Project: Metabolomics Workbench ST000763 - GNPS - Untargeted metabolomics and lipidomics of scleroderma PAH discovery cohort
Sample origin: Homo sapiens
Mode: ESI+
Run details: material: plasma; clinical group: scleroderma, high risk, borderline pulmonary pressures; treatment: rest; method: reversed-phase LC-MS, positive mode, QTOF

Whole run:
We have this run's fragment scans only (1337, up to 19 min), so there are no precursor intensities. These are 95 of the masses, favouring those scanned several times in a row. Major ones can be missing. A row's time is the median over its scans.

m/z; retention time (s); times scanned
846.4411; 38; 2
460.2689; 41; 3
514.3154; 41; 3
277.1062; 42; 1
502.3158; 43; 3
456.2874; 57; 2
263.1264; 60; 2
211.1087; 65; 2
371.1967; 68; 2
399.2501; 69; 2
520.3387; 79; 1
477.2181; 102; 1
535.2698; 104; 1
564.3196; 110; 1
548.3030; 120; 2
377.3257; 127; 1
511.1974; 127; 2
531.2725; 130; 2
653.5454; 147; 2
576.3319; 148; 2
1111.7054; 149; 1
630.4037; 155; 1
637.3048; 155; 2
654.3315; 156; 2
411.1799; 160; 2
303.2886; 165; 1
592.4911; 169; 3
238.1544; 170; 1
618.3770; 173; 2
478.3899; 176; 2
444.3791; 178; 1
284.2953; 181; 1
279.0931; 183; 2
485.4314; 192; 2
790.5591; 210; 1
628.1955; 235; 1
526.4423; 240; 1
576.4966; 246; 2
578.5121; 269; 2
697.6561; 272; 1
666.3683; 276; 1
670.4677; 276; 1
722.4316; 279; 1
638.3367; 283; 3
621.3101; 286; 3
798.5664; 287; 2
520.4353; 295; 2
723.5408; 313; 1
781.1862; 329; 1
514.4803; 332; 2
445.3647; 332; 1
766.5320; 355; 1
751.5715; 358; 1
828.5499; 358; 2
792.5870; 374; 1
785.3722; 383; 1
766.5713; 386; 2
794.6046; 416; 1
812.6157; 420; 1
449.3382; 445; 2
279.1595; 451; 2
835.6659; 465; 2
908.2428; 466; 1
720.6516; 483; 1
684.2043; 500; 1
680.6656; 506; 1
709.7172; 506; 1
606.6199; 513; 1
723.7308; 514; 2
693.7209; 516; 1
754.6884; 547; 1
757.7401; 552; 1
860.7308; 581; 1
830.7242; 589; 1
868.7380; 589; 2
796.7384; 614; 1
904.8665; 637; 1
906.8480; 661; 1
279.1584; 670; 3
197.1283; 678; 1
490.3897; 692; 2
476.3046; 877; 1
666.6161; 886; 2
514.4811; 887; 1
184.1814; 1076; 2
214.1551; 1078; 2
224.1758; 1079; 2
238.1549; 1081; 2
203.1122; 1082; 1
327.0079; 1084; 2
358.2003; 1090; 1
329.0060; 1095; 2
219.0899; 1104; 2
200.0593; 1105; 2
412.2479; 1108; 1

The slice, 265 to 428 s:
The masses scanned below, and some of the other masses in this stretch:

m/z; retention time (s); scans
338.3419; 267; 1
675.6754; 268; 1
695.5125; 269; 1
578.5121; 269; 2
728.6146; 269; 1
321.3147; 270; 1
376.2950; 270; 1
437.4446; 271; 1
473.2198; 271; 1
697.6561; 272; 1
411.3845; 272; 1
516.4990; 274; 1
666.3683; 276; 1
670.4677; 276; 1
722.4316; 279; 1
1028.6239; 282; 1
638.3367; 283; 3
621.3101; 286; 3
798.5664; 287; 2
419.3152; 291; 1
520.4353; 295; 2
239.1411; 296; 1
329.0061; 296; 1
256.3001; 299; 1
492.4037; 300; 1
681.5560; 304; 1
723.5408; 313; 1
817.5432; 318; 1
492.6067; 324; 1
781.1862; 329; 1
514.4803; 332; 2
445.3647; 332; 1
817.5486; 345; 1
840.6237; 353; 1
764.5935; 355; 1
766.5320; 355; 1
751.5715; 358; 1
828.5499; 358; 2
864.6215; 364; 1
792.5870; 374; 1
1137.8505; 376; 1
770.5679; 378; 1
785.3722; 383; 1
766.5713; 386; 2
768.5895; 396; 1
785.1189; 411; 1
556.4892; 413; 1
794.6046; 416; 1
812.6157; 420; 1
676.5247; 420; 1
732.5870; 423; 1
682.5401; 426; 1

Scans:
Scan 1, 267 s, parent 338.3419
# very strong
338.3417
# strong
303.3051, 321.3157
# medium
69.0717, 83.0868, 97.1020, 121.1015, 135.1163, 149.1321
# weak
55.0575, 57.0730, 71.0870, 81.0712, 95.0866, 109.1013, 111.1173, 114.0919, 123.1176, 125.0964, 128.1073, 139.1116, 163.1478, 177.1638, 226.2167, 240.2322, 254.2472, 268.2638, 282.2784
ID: FA 22:1 amide, C22H43NO, [M+H]+ (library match). The chain is known only by its carbons and double bonds.
Annotated peaks:
  m/z 81.0712 C6H9+
  m/z 83.0868 C6H11+
  m/z 95.0866 C7H11+
  m/z 97.1020 C7H13+
  m/z 109.1013 C8H13+
  m/z 111.1173 C8H15+
  m/z 114.0919 C6H12NO+
  m/z 121.1015 C9H13+
  m/z 123.1176 C9H15+
  m/z 125.0964 C8H13O+
  m/z 128.1073 C7H14NO+
  m/z 135.1163 C10H15+
  m/z 139.1116 C9H15O+
  m/z 149.1321 C11H17+
  m/z 163.1478 C12H19+
  m/z 177.1638 C13H21+
  m/z 226.2167 C14H28NO+
  m/z 240.2322 C15H30NO+
  m/z 254.2472 C16H32NO+
  m/z 303.3051 C22H39+
  m/z 321.3157 C22H41O+
  m/z 338.3417 C22H44NO+ precursor

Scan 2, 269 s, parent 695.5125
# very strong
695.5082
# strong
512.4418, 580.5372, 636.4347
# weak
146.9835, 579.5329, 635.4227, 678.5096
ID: The ion is C37H73N2NaO6P+. (p = 0.98). Class: Sphingolipids.
Annotated peaks:
  m/z 636.4347 C34H64NNaO6P+
  m/z 695.5082 C37H73N2NaO6P+ precursor

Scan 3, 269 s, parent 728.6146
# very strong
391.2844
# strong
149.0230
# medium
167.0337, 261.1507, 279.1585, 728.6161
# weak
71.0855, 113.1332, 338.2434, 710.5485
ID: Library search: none. Tentative formulas, best first: C46H82NO5+, score 0.22.

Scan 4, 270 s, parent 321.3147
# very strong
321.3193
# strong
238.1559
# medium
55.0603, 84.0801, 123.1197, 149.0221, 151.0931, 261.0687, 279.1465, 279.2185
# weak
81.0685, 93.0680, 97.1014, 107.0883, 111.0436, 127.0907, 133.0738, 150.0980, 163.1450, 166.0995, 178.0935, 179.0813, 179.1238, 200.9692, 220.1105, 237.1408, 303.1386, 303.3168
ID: Appears at about the same time as scan 1, and the two masses fit one molecule, C22H43NO, as [M+H]+ there and [M+H-NH3]+ here. Going by this scan only: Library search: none. No confident formula. Small ions: 97.1014 C7H13+, 84.0801 C5H10N+. Often a marker: 84.0801 (lysine or pipecolate immonium); isomers are possible.

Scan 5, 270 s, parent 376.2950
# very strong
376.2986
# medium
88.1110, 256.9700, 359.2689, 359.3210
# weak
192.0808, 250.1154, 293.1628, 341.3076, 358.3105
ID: Appears at about the same time as scan 1, and the two masses fit one molecule, C22H43NO, as [M+H]+ there and [M+K]+ here. From this scan alone: Tentative composition C22H38N3O2+.

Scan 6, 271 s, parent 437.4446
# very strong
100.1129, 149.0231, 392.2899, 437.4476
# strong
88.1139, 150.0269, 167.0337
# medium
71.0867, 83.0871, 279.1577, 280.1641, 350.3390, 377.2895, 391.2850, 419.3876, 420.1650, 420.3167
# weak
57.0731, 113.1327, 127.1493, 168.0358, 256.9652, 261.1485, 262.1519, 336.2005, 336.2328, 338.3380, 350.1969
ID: Tentative composition C28H57N2O+. A better scan would help confirm this.

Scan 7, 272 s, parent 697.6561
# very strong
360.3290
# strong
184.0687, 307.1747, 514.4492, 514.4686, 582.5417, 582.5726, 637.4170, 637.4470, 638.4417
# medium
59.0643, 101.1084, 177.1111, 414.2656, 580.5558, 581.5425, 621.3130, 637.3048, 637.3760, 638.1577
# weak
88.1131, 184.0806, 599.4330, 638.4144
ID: Appears at about the same time as scan 1, and together they fit one molecule, C22H43NO, as [M+H]+ there and [2M+Na]+ here. That would make the ion C44H86N2NaO2+.

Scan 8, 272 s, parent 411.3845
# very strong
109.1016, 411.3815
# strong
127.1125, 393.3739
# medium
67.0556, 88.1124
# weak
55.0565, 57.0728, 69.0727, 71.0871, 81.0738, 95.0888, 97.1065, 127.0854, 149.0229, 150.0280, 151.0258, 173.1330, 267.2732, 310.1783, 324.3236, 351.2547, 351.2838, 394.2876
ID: Tentative composition C26H51O3+. A better scan would help confirm this. (p = 0.77).
Annotated peaks:
  m/z 109.1016 C8H13+
  m/z 127.1125 C8H15O+
  m/z 393.3739 C26H49O2+
  m/z 411.3815 C26H51O3+ precursor

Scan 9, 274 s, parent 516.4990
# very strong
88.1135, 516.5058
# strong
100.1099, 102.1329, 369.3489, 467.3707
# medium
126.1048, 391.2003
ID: Tentative composition C31H66NO4+. A better scan would help confirm this.

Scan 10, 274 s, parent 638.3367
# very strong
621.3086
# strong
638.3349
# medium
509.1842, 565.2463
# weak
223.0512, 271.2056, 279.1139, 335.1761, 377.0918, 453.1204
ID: Tentative composition C33H54NO7P2+. (p = 0.59).
Ranked candidates for C33H50O7P2 [M+NH4]+:
  CC(C)(C)c1ccc(OP2OCC3(CO2)COP(=O)(Oc2ccc(C(C)(C)C)cc2C(C)(C)C)OC3)c(C(C)(C)C)c1: 0.39
  not listed: 0.61
Annotated peaks:
  m/z 509.1842 C25H35O7P2+
  m/z 565.2463 C29H43O7P2+
  m/z 621.3086 C33H51O7P2+
  m/z 638.3349 C33H54NO7P2+ precursor

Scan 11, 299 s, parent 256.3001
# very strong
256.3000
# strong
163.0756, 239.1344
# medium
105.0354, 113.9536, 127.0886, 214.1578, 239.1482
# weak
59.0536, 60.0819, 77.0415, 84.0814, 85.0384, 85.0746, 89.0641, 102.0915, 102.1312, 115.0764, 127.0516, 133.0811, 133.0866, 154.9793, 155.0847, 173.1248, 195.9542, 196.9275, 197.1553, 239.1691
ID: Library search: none. No confident formula. Small ions: 60.0819 C3H10N+.

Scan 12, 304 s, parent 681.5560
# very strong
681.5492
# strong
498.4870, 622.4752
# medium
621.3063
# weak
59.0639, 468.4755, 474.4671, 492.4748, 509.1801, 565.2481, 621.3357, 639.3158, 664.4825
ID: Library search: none. Tentative formulas, best first: C43H73N2O4+, score 0.08.

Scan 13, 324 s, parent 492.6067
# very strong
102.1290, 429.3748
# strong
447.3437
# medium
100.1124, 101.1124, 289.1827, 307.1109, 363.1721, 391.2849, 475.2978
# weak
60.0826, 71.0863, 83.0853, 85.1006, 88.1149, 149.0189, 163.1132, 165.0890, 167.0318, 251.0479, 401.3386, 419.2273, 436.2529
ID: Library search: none. No confident formula. Small ions: 102.1290 C6H16N+, 100.1124 C6H14N+.

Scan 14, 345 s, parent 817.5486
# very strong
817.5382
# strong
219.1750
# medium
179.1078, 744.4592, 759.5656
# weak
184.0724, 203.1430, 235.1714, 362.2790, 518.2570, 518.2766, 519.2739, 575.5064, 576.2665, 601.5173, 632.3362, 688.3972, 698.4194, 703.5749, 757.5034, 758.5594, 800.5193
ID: The ion is C48H73N4O7+. (p = 0.94). Class: Benzene and substituted derivatives.
Ranked candidates for C48H69N3O7 [M+NH4]+:
  CC(C)(C)c1cc(Cn2c(=O)n(Cc3cc(C(C)(C)C)c(O)c(C(C)(C)C)c3)c(=O)n(Cc3cc(C(C)(C)C)c(O)c(C(C)(C)CO)c3)c2=O)cc(C(C)(C)C)c1O (in silico): 0.08
  CC(C)(C)c1cc(Cn2c(=O)n(Cc3cc(C(C)(C)C)c(O)c(C(C)(C)C)c3)c(=O)n(Cc3cc(C(C)(C)C)c(O)c(C(C)(C)C)c3O)c2=O)cc(C(C)(C)C)c1O (in silico): 0.06
  not listed: 0.86
Annotated peaks:
  m/z 179.1078 C11H15O2+
  m/z 219.1750 C15H23O+
  m/z 235.1714 C15H23O2+
  m/z 519.2739 C32H39O6+
  m/z 632.3362 C36H46N3O7+
  m/z 688.3972 C40H54N3O7+
  m/z 744.4592 C44H62N3O7+
  m/z 800.5193 C48H70N3O7+

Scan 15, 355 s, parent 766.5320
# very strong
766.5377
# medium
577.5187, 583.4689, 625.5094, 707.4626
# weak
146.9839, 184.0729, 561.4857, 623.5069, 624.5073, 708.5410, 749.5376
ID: The ion is C41H78NNaO8P+. (p = 0.95). Class: Glycerophospholipids.
Annotated peaks:
  m/z 146.9839 C4H4O4P+
  m/z 624.5073 C35H72NNaO4P+
  m/z 707.4626 C38H69NaO8P+
  m/z 749.5376 C41H77NNaO7P+•
  m/z 766.5377 C41H78NNaO8P+ precursor

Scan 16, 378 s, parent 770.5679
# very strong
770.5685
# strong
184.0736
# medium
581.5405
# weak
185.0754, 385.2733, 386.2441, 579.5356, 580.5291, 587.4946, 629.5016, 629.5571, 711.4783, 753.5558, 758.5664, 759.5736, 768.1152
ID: Level 4: C43H81NO8P+.
Annotated peaks:
  m/z 184.0736 C5H15NO4P+
  m/z 579.5356 C37H71O4+
  m/z 580.5291 C36H70NO4+
  m/z 770.5685 C43H81NO8P+ precursor

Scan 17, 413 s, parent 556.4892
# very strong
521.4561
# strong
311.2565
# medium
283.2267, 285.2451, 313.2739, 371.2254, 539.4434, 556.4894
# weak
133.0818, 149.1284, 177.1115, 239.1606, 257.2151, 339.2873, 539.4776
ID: Likely formula C33H62O5 ([M+NH4]+, ion C33H66NO5+). (p = 0.98). Class: Glycerolipids.
Annotated peaks:
  m/z 283.2267 C17H31O3+
  m/z 313.2739 C19H37O3+
  m/z 521.4561 C33H61O4+
  m/z 556.4894 C33H66NO5+ precursor

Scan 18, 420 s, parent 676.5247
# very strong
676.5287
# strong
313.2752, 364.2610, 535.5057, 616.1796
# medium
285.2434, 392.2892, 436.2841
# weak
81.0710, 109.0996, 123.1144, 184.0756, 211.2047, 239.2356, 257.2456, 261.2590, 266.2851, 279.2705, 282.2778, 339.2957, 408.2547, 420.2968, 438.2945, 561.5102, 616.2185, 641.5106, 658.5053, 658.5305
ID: Likely formula C37H74NO7P ([M+H]+, ion C37H75NO7P+). (p = 0.95).
Annotated peaks:
  m/z 266.2851 C18H36N+
  m/z 279.2705 C19H35O+
  m/z 285.2434 C17H33O3+
  m/z 313.2752 C19H37O3+
  m/z 364.2610 C18H39NO4P+
  m/z 436.2841 C21H43NO6P+
  m/z 676.5287 C37H75NO7P+ precursor

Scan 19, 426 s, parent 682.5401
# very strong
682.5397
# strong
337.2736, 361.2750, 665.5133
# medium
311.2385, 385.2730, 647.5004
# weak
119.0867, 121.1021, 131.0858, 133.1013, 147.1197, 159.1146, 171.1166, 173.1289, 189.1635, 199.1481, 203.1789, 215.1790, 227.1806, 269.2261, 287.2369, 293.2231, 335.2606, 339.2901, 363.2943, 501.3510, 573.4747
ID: Level 3: DG 40:8 | C43H68O5 | [M+NH4]+.
Annotated peaks:
  m/z 203.1789 C15H23+
  m/z 269.2261 C20H29+
  m/z 287.2369 C20H31O+
  m/z 311.2385 C22H31O+
  m/z 337.2736 C21H37O3+
  m/z 361.2750 C23H37O3+
  m/z 385.2730 C25H37O3+
  m/z 647.5004 C43H67O4+
  m/z 665.5133 C43H69O5+
  m/z 682.5397 C43H72NO5+ precursor

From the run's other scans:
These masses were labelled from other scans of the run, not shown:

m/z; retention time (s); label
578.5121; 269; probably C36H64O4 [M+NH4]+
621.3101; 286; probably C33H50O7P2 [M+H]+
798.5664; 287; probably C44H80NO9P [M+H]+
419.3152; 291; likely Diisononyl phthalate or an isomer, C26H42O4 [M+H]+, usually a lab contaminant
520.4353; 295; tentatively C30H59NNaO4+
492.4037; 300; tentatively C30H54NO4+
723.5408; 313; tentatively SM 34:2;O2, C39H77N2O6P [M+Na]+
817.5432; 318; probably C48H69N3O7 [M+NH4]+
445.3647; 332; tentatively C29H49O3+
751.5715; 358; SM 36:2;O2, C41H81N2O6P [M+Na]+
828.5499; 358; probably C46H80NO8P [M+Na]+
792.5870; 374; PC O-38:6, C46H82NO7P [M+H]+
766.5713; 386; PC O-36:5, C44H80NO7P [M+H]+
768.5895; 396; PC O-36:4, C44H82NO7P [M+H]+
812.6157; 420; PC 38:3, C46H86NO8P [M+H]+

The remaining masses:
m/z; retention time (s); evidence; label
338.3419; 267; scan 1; putatively FA 22:1 amide, C22H43NO [M+H]+, usually a lab contaminant
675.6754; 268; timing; probably [2M+H]+ of the molecule that gives 338.3419 (putatively FA 22:1 amide), usually a lab contaminant
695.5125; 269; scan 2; C37H73N2NaO6P+
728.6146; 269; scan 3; unlabelled
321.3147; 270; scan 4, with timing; probably [M+H-NH3]+ of the molecule that gives 338.3419 (putatively FA 22:1 amide), usually a lab contaminant
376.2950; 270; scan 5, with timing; tentatively C22H38N3O2+, though it may just be [M+K]+ of the molecule that gives 338.3419 (putatively FA 22:1 amide), usually a lab contaminant
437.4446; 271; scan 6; tentatively C28H57N2O+
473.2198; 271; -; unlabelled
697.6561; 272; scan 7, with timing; probably [2M+Na]+ of the molecule that gives 338.3419 (putatively FA 22:1 amide), usually a lab contaminant
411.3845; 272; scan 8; tentatively C26H51O3+
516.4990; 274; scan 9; tentatively C31H66NO4+
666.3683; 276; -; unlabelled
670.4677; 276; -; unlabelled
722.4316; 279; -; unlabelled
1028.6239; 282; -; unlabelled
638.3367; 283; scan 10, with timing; probably [M+NH4]+ of the molecule that gives 621.3101 (C33H50O7P2)
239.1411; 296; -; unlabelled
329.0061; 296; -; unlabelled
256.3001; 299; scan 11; unlabelled
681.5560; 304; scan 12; unlabelled
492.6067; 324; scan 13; unlabelled
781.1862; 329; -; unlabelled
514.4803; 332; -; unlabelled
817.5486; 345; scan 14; C48H73N4O7+
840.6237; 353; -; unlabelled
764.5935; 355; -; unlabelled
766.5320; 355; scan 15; C41H78NNaO8P+
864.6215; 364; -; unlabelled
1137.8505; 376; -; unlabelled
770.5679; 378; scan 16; C43H81NO8P+
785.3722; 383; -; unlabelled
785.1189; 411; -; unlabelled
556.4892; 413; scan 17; probably C33H62O5 [M+NH4]+
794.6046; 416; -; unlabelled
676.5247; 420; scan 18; probably C37H74NO7P [M+H]+
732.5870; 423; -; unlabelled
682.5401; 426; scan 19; DG 40:8, C43H68O5 [M+NH4]+

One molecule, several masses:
- At 267 s, 4 masses probably come from one molecule, putatively FA 22:1 amide (C22H43NO), usually a lab contaminant: 338.3419 [M+H]+, 675.6754 [2M+H]+, 697.6561 [2M+Na]+ and 321.3147 [M+H-NH3]+.
- At 286 s, 2 masses probably come from one molecule, C33H50O7P2: 621.3101 [M+H]+ and 638.3367 [M+NH4]+.